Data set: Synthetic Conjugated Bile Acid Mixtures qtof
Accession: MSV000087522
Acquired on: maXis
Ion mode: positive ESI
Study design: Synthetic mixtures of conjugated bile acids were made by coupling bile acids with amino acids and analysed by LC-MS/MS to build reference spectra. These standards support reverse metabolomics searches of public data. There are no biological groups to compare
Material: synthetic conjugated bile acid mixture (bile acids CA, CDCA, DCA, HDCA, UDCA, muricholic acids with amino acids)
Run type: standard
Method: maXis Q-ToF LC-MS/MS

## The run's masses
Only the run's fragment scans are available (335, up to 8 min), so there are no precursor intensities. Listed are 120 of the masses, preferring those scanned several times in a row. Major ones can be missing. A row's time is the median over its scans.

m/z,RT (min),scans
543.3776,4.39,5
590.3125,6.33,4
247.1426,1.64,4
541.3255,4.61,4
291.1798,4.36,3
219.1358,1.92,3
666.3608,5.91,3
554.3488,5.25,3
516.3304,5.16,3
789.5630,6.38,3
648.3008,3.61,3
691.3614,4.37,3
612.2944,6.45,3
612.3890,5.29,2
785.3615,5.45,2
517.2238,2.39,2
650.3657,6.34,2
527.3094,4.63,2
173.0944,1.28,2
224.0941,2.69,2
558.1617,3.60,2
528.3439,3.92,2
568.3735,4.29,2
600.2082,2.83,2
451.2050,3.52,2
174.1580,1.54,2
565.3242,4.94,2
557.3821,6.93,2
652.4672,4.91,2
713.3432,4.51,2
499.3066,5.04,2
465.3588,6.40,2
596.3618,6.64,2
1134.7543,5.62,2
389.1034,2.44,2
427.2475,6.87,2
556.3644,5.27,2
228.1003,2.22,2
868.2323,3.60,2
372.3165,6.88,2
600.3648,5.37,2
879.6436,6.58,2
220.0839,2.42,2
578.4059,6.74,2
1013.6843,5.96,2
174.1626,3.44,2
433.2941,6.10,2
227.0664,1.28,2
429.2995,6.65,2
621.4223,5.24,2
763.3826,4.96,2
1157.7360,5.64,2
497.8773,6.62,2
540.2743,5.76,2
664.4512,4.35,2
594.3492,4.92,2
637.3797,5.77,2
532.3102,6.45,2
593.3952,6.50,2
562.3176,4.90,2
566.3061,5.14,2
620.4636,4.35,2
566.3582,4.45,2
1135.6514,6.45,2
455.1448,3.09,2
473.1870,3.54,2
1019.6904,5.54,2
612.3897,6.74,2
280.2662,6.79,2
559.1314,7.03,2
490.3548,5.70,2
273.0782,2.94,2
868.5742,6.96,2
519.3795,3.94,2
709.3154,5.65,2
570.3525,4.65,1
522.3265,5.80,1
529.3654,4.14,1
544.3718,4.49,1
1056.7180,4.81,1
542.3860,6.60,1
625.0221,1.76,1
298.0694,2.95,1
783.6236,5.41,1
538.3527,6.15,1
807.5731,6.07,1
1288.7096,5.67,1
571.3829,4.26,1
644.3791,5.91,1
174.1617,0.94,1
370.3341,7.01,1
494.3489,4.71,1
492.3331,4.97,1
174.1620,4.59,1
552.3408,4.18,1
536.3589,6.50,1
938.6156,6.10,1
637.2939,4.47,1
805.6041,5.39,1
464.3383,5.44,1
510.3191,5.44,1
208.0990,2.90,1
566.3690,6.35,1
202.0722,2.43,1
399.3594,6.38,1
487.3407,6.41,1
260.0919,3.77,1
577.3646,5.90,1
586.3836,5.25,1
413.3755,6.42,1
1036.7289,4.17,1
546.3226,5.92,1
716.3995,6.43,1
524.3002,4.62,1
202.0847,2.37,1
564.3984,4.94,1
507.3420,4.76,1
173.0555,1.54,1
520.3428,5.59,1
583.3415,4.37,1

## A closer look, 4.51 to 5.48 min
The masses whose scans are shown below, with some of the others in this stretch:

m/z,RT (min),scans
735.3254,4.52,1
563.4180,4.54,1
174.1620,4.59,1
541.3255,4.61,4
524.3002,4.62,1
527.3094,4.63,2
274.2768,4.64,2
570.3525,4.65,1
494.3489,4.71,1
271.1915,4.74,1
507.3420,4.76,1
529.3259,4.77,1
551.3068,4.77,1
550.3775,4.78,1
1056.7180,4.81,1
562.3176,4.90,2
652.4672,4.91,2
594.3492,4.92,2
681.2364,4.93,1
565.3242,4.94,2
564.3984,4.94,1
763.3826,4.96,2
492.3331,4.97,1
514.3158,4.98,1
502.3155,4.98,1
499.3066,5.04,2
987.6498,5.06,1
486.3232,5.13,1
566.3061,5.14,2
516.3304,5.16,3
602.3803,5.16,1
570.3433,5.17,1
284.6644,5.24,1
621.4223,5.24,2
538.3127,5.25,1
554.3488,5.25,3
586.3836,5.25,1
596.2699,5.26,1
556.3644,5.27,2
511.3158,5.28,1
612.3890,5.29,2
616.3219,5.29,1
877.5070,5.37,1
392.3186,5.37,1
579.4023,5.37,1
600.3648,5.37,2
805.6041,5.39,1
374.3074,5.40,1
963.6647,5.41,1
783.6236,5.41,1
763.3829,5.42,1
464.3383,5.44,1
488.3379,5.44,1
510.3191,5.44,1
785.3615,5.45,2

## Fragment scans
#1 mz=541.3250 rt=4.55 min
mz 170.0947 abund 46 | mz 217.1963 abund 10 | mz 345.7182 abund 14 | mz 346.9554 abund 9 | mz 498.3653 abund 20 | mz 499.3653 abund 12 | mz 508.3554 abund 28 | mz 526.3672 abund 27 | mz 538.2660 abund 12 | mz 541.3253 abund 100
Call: Best ion formula, uncertain: C29H46N2NaO6+. A better scan would help confirm this.

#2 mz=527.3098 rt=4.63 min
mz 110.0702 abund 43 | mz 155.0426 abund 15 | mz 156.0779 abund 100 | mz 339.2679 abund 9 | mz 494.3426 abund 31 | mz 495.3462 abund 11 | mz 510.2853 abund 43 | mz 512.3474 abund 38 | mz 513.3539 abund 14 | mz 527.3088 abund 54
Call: Neutral losses: NH3 to 510.2853. Formula candidates: C25H43N4O8+ 0.25. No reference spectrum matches. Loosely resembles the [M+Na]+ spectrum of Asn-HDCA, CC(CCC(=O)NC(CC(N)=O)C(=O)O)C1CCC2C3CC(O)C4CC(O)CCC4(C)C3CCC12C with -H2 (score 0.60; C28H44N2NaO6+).

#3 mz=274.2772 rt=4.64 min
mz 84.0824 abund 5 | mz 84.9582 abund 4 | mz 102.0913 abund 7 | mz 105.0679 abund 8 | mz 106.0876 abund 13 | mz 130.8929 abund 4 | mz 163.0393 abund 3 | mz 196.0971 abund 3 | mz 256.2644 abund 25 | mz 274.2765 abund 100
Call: Best ion formula, uncertain: C16H36NO2+.
Fragment ions:
  274.2765 C16H36NO2+ precursor
  256.2644 C16H34NO+ loss of H2O
  106.0876 C4H12NO2+ loss of C12H24
  102.0913 C5H12NO+ loss of C11H24O
  84.0824 C5H10N+
Candidates, with the chance of each:
  Palmitic acid, CCCCCCCCCCCCCCCC(=O)O as [M+NH4]+ (0.28)
  Lauryldiethanolamine, CCCCCCCCCCCCN(CCO)CCO as [M+H]+ (0.03)
  other (0.69)

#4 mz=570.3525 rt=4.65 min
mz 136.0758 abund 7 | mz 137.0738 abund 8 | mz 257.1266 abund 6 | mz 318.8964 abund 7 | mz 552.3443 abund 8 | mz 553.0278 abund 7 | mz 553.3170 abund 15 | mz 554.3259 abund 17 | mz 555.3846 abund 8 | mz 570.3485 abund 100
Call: Neutral losses: H2O to 552.3443. Formula candidates: C28H54NNaO7P+ 0.44. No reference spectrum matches.

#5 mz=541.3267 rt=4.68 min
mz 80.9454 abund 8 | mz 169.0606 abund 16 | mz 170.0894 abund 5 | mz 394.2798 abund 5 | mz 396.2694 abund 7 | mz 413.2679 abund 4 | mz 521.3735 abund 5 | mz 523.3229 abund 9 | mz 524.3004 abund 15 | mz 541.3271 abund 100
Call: Best ion formula, uncertain: C29H46N2NaO6+.
Fragment ions:
  541.3271 C29H46N2NaO6+ precursor
  524.3004 C29H43NNaO6+ loss of NH3

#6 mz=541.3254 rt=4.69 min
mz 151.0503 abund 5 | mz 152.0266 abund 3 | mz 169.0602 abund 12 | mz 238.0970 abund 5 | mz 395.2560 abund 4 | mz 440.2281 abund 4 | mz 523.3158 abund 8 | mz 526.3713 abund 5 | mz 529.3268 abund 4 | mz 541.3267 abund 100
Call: Best ion formula, uncertain: C29H46N2NaO6+. A better scan would help confirm this.
Fragment ions:
  541.3267 C29H46N2NaO6+ precursor
  523.3158 C29H44N2NaO5+ loss of H2O

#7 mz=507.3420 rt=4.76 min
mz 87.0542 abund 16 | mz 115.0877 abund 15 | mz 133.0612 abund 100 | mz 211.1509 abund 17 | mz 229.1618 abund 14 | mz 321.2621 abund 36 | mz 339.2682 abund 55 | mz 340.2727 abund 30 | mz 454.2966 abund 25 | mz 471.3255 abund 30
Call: Likely Asn-UDCA, CC(CCC(=O)NC(CC(N)=O)C(=O)O)C1CCC2C3C(O)CC4CC(O)CCC4(C)C3CCC12C or a close isomer (C28H46N2O6, [M+H]+). Class: Steroids and steroid derivatives.
Fragment ions:
  471.3255 C28H43N2O4+ loss of 2 H2O
  454.2966 C28H40NO4+ loss of 2 H2O + NH3
  321.2621 C17H37O5+ loss of C11H10N2O
  229.1618 C16H21O+
  211.1509 C16H19+
  133.0612 C4H9N2O3+
  115.0877 C5H11N2O+
  87.0542 C3H7N2O+

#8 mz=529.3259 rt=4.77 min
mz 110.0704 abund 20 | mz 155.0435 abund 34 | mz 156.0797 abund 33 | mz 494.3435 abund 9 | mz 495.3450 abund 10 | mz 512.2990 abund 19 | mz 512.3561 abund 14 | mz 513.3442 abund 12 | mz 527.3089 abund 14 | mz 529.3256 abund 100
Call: Comes out with scan 7, and the two masses fit one molecule, C28H46N2O6, as [M+H]+ there and [M+Na]+ here. The ion is then C28H46N2NaO6+.
Fragment ions:
  529.3256 C28H46N2NaO6+ precursor
  512.2990 C28H43NNaO6+ loss of NH3
  155.0435 C4H8N2NaO3+

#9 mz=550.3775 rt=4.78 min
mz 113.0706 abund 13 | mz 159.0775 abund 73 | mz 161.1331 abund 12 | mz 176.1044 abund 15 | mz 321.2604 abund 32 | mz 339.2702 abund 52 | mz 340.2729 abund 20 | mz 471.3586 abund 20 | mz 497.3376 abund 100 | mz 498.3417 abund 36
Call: Formula: undetermined. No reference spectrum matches.

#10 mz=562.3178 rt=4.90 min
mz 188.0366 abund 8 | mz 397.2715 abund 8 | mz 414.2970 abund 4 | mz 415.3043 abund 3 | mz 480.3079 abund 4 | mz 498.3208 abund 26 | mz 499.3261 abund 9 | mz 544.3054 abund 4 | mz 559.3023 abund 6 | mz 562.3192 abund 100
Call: Best ion formula, uncertain: C29H49NNaO6S+.
Fragment ions:
  562.3192 C29H49NNaO6S+ precursor
  544.3054 C29H47NNaO5S+ loss of H2O

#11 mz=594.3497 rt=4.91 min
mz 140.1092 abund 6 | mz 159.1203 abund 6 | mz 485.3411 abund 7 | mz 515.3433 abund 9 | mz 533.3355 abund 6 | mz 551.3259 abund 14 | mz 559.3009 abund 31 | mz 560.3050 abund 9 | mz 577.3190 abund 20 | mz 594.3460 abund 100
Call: Neutral losses: NH3 to 577.3190. Low-mass fragments fit 140.1092 C8H14NO+. Formula: undetermined. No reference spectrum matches.

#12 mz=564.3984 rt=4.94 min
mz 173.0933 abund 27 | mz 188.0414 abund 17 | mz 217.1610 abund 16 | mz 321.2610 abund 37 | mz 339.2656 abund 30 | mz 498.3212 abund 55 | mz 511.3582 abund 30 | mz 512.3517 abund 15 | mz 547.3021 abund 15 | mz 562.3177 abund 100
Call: Formula: undetermined. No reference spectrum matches.

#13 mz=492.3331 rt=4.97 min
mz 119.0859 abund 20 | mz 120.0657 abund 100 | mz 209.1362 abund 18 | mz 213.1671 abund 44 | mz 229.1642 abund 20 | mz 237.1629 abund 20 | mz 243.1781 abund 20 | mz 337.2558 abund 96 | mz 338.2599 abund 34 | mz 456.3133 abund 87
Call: The ion is C28H46NO6+. Class: Steroids and steroid derivatives.
Fragment ions:
  456.3133 C28H42NO4+ loss of 2 H2O
  337.2558 C17H37O6+ loss of C11H9N
  243.1781 C17H23O+
  237.1629 C18H21+
  213.1671 C16H21+
  120.0657 C4H10NO3+
  119.0859 C9H11+

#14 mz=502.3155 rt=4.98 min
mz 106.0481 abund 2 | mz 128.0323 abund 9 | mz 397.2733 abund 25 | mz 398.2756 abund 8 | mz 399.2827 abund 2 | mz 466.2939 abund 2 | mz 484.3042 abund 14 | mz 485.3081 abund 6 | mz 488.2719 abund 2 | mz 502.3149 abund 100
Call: Level 2: Ser-DCA | C27H45NO6 | [M+Na]+ | CC(CCC(=O)NC(CO)C(=O)O)C1CCC2C3CCC4CC(O)CCC4(C)C3CC(O)C12C A positional isomer or stereoisomer could give the same spectrum.
Fragment ions:
  502.3149 C27H45NNaO6+ precursor
  484.3042 C27H43NNaO5+ loss of H2O
  128.0323 C3H7NNaO3+

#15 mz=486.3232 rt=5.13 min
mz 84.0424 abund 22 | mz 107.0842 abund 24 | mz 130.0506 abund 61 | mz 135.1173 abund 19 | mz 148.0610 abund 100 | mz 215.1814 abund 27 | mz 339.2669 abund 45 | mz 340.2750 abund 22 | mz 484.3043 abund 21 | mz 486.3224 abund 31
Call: Likely Glu-DCA, CC(CCC(=O)NC(CCC(=O)O)C(=O)O)C1CCC2C3CCC4CC(O)CCC4(C)C3CC(O)C12C or a close isomer (C29H47NO7, [M+H-2H2O]+). Class: Steroids and steroid derivatives.
Fragment ions:
  486.3224 C29H44NO5+ precursor
  339.2669 C24H35O+ loss of C5H9NO4
  215.1814 C16H23+
  148.0610 C5H10NO4+
  135.1173 C10H15+
  130.0506 C5H8NO3+
  107.0842 C8H11+
Candidates for C29H47NO7 [M+H-2H2O]+, with the chance of each:
  Glu-DCA, CC(CCC(=O)NC(CCC(=O)O)C(=O)O)C1CCC2C3CCC4CC(O)CCC4(C)C3CC(O)C12C (0.30)
  Glutamate conjugated chenodeoxycholic acid, CC(CCC(=O)NC(CCC(=O)O)C(=O)O)C1CCC2C3C(O)CC4CC(O)CCC4(C)C3CCC12C (0.20)
  other (0.50)

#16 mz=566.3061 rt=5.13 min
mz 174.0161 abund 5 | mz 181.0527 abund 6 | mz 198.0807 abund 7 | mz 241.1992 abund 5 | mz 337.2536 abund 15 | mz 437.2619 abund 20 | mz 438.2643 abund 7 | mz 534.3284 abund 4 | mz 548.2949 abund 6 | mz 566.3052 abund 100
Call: Neutral losses: H2O to 548.2949, C5H7NO3 to 437.2619. Formula candidates: C32H44N3O4S+ 0.23. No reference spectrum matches.

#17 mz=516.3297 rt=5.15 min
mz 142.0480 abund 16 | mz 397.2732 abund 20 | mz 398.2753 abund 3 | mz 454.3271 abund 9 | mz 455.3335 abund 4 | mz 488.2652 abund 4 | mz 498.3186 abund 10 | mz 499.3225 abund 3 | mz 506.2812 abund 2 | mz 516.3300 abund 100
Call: Tentative: Thr-DCA (C28H47NO6, [M+Na]+), C12CCC3CC(O)CCC3(C)C1CC(O)C1(C)C(C(C)CCC(=O)NC(C(=O)O)C(C)O)CCC21, or a close isomer.
Fragment ions:
  516.3300 C28H47NNaO6+ precursor
  498.3186 C28H45NNaO5+ loss of H2O
  454.3271 C27H45NNaO3+ loss of CH2O3
  142.0480 C4H9NNaO3+

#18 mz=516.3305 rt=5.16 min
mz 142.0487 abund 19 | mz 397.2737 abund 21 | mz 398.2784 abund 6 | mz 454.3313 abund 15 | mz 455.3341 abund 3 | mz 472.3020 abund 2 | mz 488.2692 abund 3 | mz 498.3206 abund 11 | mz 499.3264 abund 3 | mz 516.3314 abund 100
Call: [M+Na]+, C28H47NO6, CC(O)C(NC(=O)CCC(C)C1CCC2C3CCC4CC(O)CCC4(C)C3CC(O)C12C)C(=O)O, Thr-DCA [level 2] Regioisomers cannot be ruled out by MS2.
Fragment ions:
  516.3314 C28H47NNaO6+ precursor
  498.3206 C28H45NNaO5+ loss of H2O
  454.3313 C27H45NNaO3+ loss of CH2O3

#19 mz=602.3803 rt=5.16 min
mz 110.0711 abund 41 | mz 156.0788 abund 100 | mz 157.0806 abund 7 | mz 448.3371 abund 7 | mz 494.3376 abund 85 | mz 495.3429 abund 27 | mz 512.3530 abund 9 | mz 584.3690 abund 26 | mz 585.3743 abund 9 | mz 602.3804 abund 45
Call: Likely formula C33H51N3O7 ([M+H]+, ion C33H52N3O7+). Class: Steroids and steroid derivatives.
Fragment ions:
  602.3804 C33H52N3O7+ precursor
  584.3690 C33H50N3O6+ loss of H2O
  512.3530 C30H46N3O4+ loss of C3H6O3
  494.3376 C30H44N3O3+ loss of C3H8O4
  110.0711 C5H8N3+

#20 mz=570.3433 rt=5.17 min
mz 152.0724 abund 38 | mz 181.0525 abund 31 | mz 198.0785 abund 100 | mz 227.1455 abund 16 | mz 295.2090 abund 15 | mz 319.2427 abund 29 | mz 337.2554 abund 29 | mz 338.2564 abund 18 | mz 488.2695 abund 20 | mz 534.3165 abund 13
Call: The ion is C33H48NO7+. Class: Steroids and steroid derivatives.
Fragment ions:
  488.2695 C27H38NO7+ loss of C6H10
  338.2564 C16H36NO6+
  337.2554 C24H33O+
  319.2427 C24H31+
  295.2090 C21H27O+
  227.1455 C16H19O+
  198.0785 C9H12NO4+
  152.0724 C8H10NO2+

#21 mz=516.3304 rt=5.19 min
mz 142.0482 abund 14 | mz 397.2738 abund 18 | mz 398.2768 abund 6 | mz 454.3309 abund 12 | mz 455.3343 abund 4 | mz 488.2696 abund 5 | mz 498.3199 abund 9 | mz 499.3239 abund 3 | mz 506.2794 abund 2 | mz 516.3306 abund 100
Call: Thr-DCA, C28H47NO6, [M+Na]+, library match (level 2). SMILES CC(O)C(NC(=O)CCC(C)C1CCC2C3CCC4CC(O)CCC4(C)C3CC(O)C12C)C(=O)O.
Fragment ions:
  516.3306 C28H47NNaO6+ precursor
  498.3199 C28H45NNaO5+ loss of H2O
  454.3309 C27H45NNaO3+ loss of CH2O3
  142.0482 C4H9NNaO3+

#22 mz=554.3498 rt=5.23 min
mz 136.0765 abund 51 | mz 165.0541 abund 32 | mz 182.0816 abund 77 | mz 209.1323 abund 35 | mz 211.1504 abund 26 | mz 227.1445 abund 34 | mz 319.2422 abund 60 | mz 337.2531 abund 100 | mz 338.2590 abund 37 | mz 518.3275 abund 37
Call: The ion is C33H48NO6+. Class: Steroids and steroid derivatives.
Fragment ions:
  518.3275 C33H44NO4+ loss of 2 H2O
  337.2531 C24H33O+
  319.2422 C24H31+
  227.1445 C16H19O+
  211.1504 C16H19+
  209.1323 C16H17+
  182.0816 C9H12NO3+
  165.0541 C9H9O3+
  136.0765 C8H10NO+

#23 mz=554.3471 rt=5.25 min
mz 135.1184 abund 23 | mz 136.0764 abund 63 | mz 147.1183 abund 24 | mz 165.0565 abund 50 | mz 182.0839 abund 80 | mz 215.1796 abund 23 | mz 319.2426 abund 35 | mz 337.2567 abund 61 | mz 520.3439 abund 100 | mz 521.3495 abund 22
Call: The ion is C33H48NO6+. Class: Steroids and steroid derivatives.
Fragment ions:
  319.2426 C24H31+
  215.1796 C16H23+
  182.0839 C9H12NO3+
  165.0565 C9H9O3+
  147.1183 C11H15+
  136.0764 C8H10NO+
  135.1184 C10H15+

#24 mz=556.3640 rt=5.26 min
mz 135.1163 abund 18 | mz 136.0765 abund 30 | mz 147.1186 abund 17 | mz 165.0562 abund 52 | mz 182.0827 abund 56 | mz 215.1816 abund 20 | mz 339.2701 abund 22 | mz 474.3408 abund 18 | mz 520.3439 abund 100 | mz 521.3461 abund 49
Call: C33H49NO6, [M+H]+: Tyr-DCA or an isomer (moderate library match). CC(CCC(=O)NC(Cc1ccc(O)cc1)C(=O)O)C1CCC2C3CCC4CC(O)CCC4(C)C3CC(O)C12C Could also be Tyr-HDCA (CC(CCC(=O)NC(Cc1ccc(O)cc1)C(=O)O)C1CCC2C3CC(O)C4CC(O)CCC4(C)C3CCC12C).
Fragment ions:
  520.3439 C33H46NO4+ loss of 2 H2O
  339.2701 C24H35O+
  215.1816 C16H23+
  182.0827 C9H12NO3+
  165.0562 C9H9O3+
  147.1186 C11H15+
  136.0765 C8H10NO+
  135.1163 C10H15+

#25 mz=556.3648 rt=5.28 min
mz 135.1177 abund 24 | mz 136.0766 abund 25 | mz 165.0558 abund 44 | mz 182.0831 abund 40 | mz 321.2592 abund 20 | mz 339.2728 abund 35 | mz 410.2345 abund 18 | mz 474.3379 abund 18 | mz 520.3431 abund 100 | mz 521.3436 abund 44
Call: [M+H]+ of C33H49NO6: Tyr-DCA, CC(CCC(=O)NC(Cc1ccc(O)cc1)C(=O)O)C1CCC2C3CCC4CC(O)CCC4(C)C3CC(O)C12C, or an isomer much like it. Class: Steroids and steroid derivatives.
Fragment ions:
  520.3431 C33H46NO4+ loss of 2 H2O
  474.3379 C32H44NO2+
  410.2345 C25H32NO4+ loss of C8H18O2
  339.2728 C24H35O+
  321.2592 C24H33+
  182.0831 C9H12NO3+
  165.0558 C9H9O3+
  136.0766 C8H10NO+
  135.1177 C10H15+
Candidates for C33H49NO6 [M+H]+, with the chance of each:
  Tyr-DCA, CC(CCC(=O)NC(Cc1ccc(O)cc1)C(=O)O)C1CCC2C3CCC4CC(O)CCC4(C)C3CC(O)C12C (0.41)
  Tyr-CDCA, CC(CCC(=O)NC(Cc1ccc(O)cc1)C(=O)O)C1CCC2C3C(O)CC4CC(O)CCC4(C)C3CCC12C (0.08)
  other (0.51)

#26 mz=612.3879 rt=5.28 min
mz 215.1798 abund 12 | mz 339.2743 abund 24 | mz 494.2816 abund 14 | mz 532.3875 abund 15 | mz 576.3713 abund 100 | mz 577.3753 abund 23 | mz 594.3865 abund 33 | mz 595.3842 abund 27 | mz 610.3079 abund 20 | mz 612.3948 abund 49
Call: Neutral losses: 2 H2O to 576.3713. Formula: undetermined. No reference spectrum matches.

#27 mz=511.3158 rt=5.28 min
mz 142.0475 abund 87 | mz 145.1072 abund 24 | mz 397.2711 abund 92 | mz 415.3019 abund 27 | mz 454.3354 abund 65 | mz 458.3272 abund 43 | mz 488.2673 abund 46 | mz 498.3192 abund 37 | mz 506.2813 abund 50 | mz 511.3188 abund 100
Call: Formula: undetermined. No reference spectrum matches.

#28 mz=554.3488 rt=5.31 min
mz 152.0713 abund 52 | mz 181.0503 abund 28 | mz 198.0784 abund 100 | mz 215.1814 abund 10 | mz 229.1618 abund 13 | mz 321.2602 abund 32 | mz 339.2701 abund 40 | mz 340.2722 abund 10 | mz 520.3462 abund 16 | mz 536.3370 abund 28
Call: The ion is C33H48NO6+. Class: Steroids and steroid derivatives.
Fragment ions:
  536.3370 C33H46NO5+ loss of H2O
  339.2701 C24H35O+
  321.2602 C24H33+
  229.1618 C16H21O+
  215.1814 C16H23+
  198.0784 C9H12NO4+
  181.0503 C9H9O4+
  152.0713 C8H10NO2+

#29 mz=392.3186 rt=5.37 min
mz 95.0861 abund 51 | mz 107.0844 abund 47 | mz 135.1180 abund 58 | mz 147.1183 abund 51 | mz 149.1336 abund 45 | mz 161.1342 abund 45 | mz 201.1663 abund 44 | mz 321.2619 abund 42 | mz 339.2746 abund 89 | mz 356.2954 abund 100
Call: The ion is C24H42NO3+. Class: Steroids and steroid derivatives.
Fragment ions:
  356.2954 C24H38NO+ loss of 2 H2O
  321.2619 C24H33+
  201.1663 C15H21+ loss of C9H21NO3
  161.1342 C12H17+
  149.1336 C11H17+
  147.1183 C11H15+
  135.1180 C10H15+
  107.0844 C8H11+
  95.0861 C7H11+

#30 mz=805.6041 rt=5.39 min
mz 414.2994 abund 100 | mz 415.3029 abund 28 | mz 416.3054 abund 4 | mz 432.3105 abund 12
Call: Best ion formula, uncertain: C48H82N2NaO6+.

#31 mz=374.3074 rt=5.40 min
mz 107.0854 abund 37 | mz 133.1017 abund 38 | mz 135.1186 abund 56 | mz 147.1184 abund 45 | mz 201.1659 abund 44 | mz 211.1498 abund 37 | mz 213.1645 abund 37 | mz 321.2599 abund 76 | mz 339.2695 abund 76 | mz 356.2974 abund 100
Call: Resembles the [M+H-H2O]+ spectrum of glycodeoxycholic acid (CC(CCC(=O)NCC(=O)O)C1CCC2C3CCC4CC(O)CCC4(C)C3CC(O)C12C, m/z 432.3108); the precursor differs by -C2H2O2. (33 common, 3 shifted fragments) That gives C24H40NO2+. The link is tentative.
Fragment ions:
  356.2974 C24H38NO+ loss of H2O
  339.2695 C24H35O+ loss of H2O + NH3
  321.2599 C24H33+ loss of 2 H2O + NH3
  213.1645 C16H21+ loss of C8H19NO2
  201.1659 C15H21+ loss of C9H19NO2
  147.1184 C11H15+
  135.1186 C10H15+
  133.1017 C10H13+
  107.0854 C8H11+

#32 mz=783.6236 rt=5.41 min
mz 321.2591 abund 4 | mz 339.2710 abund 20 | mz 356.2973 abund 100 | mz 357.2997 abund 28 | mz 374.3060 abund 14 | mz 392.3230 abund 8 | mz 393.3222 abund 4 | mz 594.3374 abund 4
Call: The ion is C48H83N2O6+. Class: Steroids and steroid derivatives.
Fragment ions:
  374.3060 C24H40NO2+
  356.2973 C24H38NO+
  339.2710 C24H35O+
Candidates for C24H41NO3 [2M+H]+, with the chance of each:
  CC(CCC(N)=O)C1CCC2C3C(O)CC4CC(O)CCC4(C)C3CCC12C (0.21)
  CC(CCC(N)=O)C1CCC2C3CC(O)C4CC(O)CCC4(C)C3CCC12C (in silico) (0.16)
  other (0.63)

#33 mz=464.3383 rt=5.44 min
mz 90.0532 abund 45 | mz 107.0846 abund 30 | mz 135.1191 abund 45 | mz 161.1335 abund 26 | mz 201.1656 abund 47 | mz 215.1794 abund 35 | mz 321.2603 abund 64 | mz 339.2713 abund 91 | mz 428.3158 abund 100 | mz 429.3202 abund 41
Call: [M+H]+ of C27H45NO5. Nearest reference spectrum Ala-DCA, CC(NC(=O)CCC(C)C1CCC2C3CCC4CC(O)CCC4(C)C3CC(O)C12C)C(=O)O; the fit is partial, so an isomer is as likely. Could also be Ala-HDCA (CC(NC(=O)CCC(C)C1CCC2C3CC(O)C4CC(O)CCC4(C)C3CCC12C)C(=O)O).
Fragment ions:
  428.3158 C27H42NO3+ loss of 2 H2O
  339.2713 C24H35O+
  321.2603 C24H33+
  215.1794 C16H23+
  201.1656 C15H21+
  161.1335 C12H17+
  135.1191 C10H15+
  107.0846 C8H11+

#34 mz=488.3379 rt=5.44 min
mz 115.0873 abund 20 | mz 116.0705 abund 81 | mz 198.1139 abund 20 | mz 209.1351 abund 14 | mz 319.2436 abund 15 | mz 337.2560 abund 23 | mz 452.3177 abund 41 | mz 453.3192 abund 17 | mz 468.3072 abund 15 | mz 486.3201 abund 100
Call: The ion is C29H46NO5+. Class: Steroids and steroid derivatives.
Fragment ions:
  452.3177 C29H42NO3+ loss of 2 H2O
  337.2560 C24H33O+ loss of C5H13NO4
  209.1351 C16H17+
  198.1139 C10H16NO3+
  116.0705 C5H10NO2+

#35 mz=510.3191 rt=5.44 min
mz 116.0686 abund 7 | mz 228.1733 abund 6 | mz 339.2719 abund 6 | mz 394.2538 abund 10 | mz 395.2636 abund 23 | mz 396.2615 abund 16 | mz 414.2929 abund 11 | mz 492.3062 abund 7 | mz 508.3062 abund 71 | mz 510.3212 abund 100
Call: The ion is C29H45NNaO5+. Another ion of the same compound would help confirm this.

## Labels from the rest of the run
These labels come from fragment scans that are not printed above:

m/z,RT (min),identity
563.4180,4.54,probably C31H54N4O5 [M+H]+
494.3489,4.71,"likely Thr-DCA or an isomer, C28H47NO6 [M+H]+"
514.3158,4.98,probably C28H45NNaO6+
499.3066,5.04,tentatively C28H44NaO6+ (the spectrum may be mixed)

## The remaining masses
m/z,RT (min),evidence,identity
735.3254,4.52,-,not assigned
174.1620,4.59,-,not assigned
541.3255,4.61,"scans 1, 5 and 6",tentatively C29H46N2NaO6+
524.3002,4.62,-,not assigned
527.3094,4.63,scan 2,not assigned
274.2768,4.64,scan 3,tentatively C16H36NO2+
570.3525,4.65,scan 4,not assigned
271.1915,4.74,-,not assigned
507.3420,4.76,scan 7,"likely Asn-UDCA or an isomer, C28H46N2O6 [M+H]+"
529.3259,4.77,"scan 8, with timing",probably [M+Na]+ of the molecule that gives 507.3420 (likely Asn-UDCA or an isomer)
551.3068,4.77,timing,probably [M+2Na-H]+ of the molecule that gives 507.3420 (likely Asn-UDCA or an isomer)
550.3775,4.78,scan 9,not assigned
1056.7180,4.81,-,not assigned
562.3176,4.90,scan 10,tentatively C29H49NNaO6S+
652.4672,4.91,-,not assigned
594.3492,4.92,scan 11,not assigned
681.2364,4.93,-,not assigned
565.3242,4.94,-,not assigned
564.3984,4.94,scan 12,not assigned
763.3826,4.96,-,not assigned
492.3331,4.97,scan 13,C28H46NO6+
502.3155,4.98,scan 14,"putatively Ser-DCA, C27H45NO6 [M+Na]+"
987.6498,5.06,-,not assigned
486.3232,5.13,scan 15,"likely Glu-DCA or an isomer, C29H47NO7 [M+H-2H2O]+"
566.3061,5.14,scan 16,not assigned
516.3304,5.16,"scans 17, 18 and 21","putatively Thr-DCA, C28H47NO6 [M+Na]+"
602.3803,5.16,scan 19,probably C33H51N3O7 [M+H]+
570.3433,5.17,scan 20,C33H48NO7+
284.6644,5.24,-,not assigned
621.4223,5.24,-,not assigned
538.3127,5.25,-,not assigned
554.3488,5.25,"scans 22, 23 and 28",C33H48NO6+
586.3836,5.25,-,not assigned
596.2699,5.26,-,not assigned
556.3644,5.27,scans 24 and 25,"Tyr-DCA or an isomer, C33H49NO6 [M+H]+"
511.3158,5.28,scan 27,not assigned
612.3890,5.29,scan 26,not assigned
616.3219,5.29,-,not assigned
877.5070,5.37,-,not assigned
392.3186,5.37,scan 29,C24H42NO3+
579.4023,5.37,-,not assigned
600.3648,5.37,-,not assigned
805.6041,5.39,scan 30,tentatively C48H82N2NaO6+
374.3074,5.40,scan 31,C24H40NO2+
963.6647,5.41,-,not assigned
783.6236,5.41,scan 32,C48H83N2O6+
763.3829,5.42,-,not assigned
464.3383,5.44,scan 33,"tentatively Ala-DCA or an isomer, C27H45NO5 [M+H]+"
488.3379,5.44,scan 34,C29H46NO5+
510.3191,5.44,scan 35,probably C29H45NNaO5+
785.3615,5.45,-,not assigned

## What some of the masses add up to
- At 4.76 min, 3 masses probably come from one molecule, likely Asn-UDCA or an isomer (C28H46N2O6): 507.3420 [M+H]+, 529.3259 [M+Na]+ and 551.3068 [M+2Na-H]+.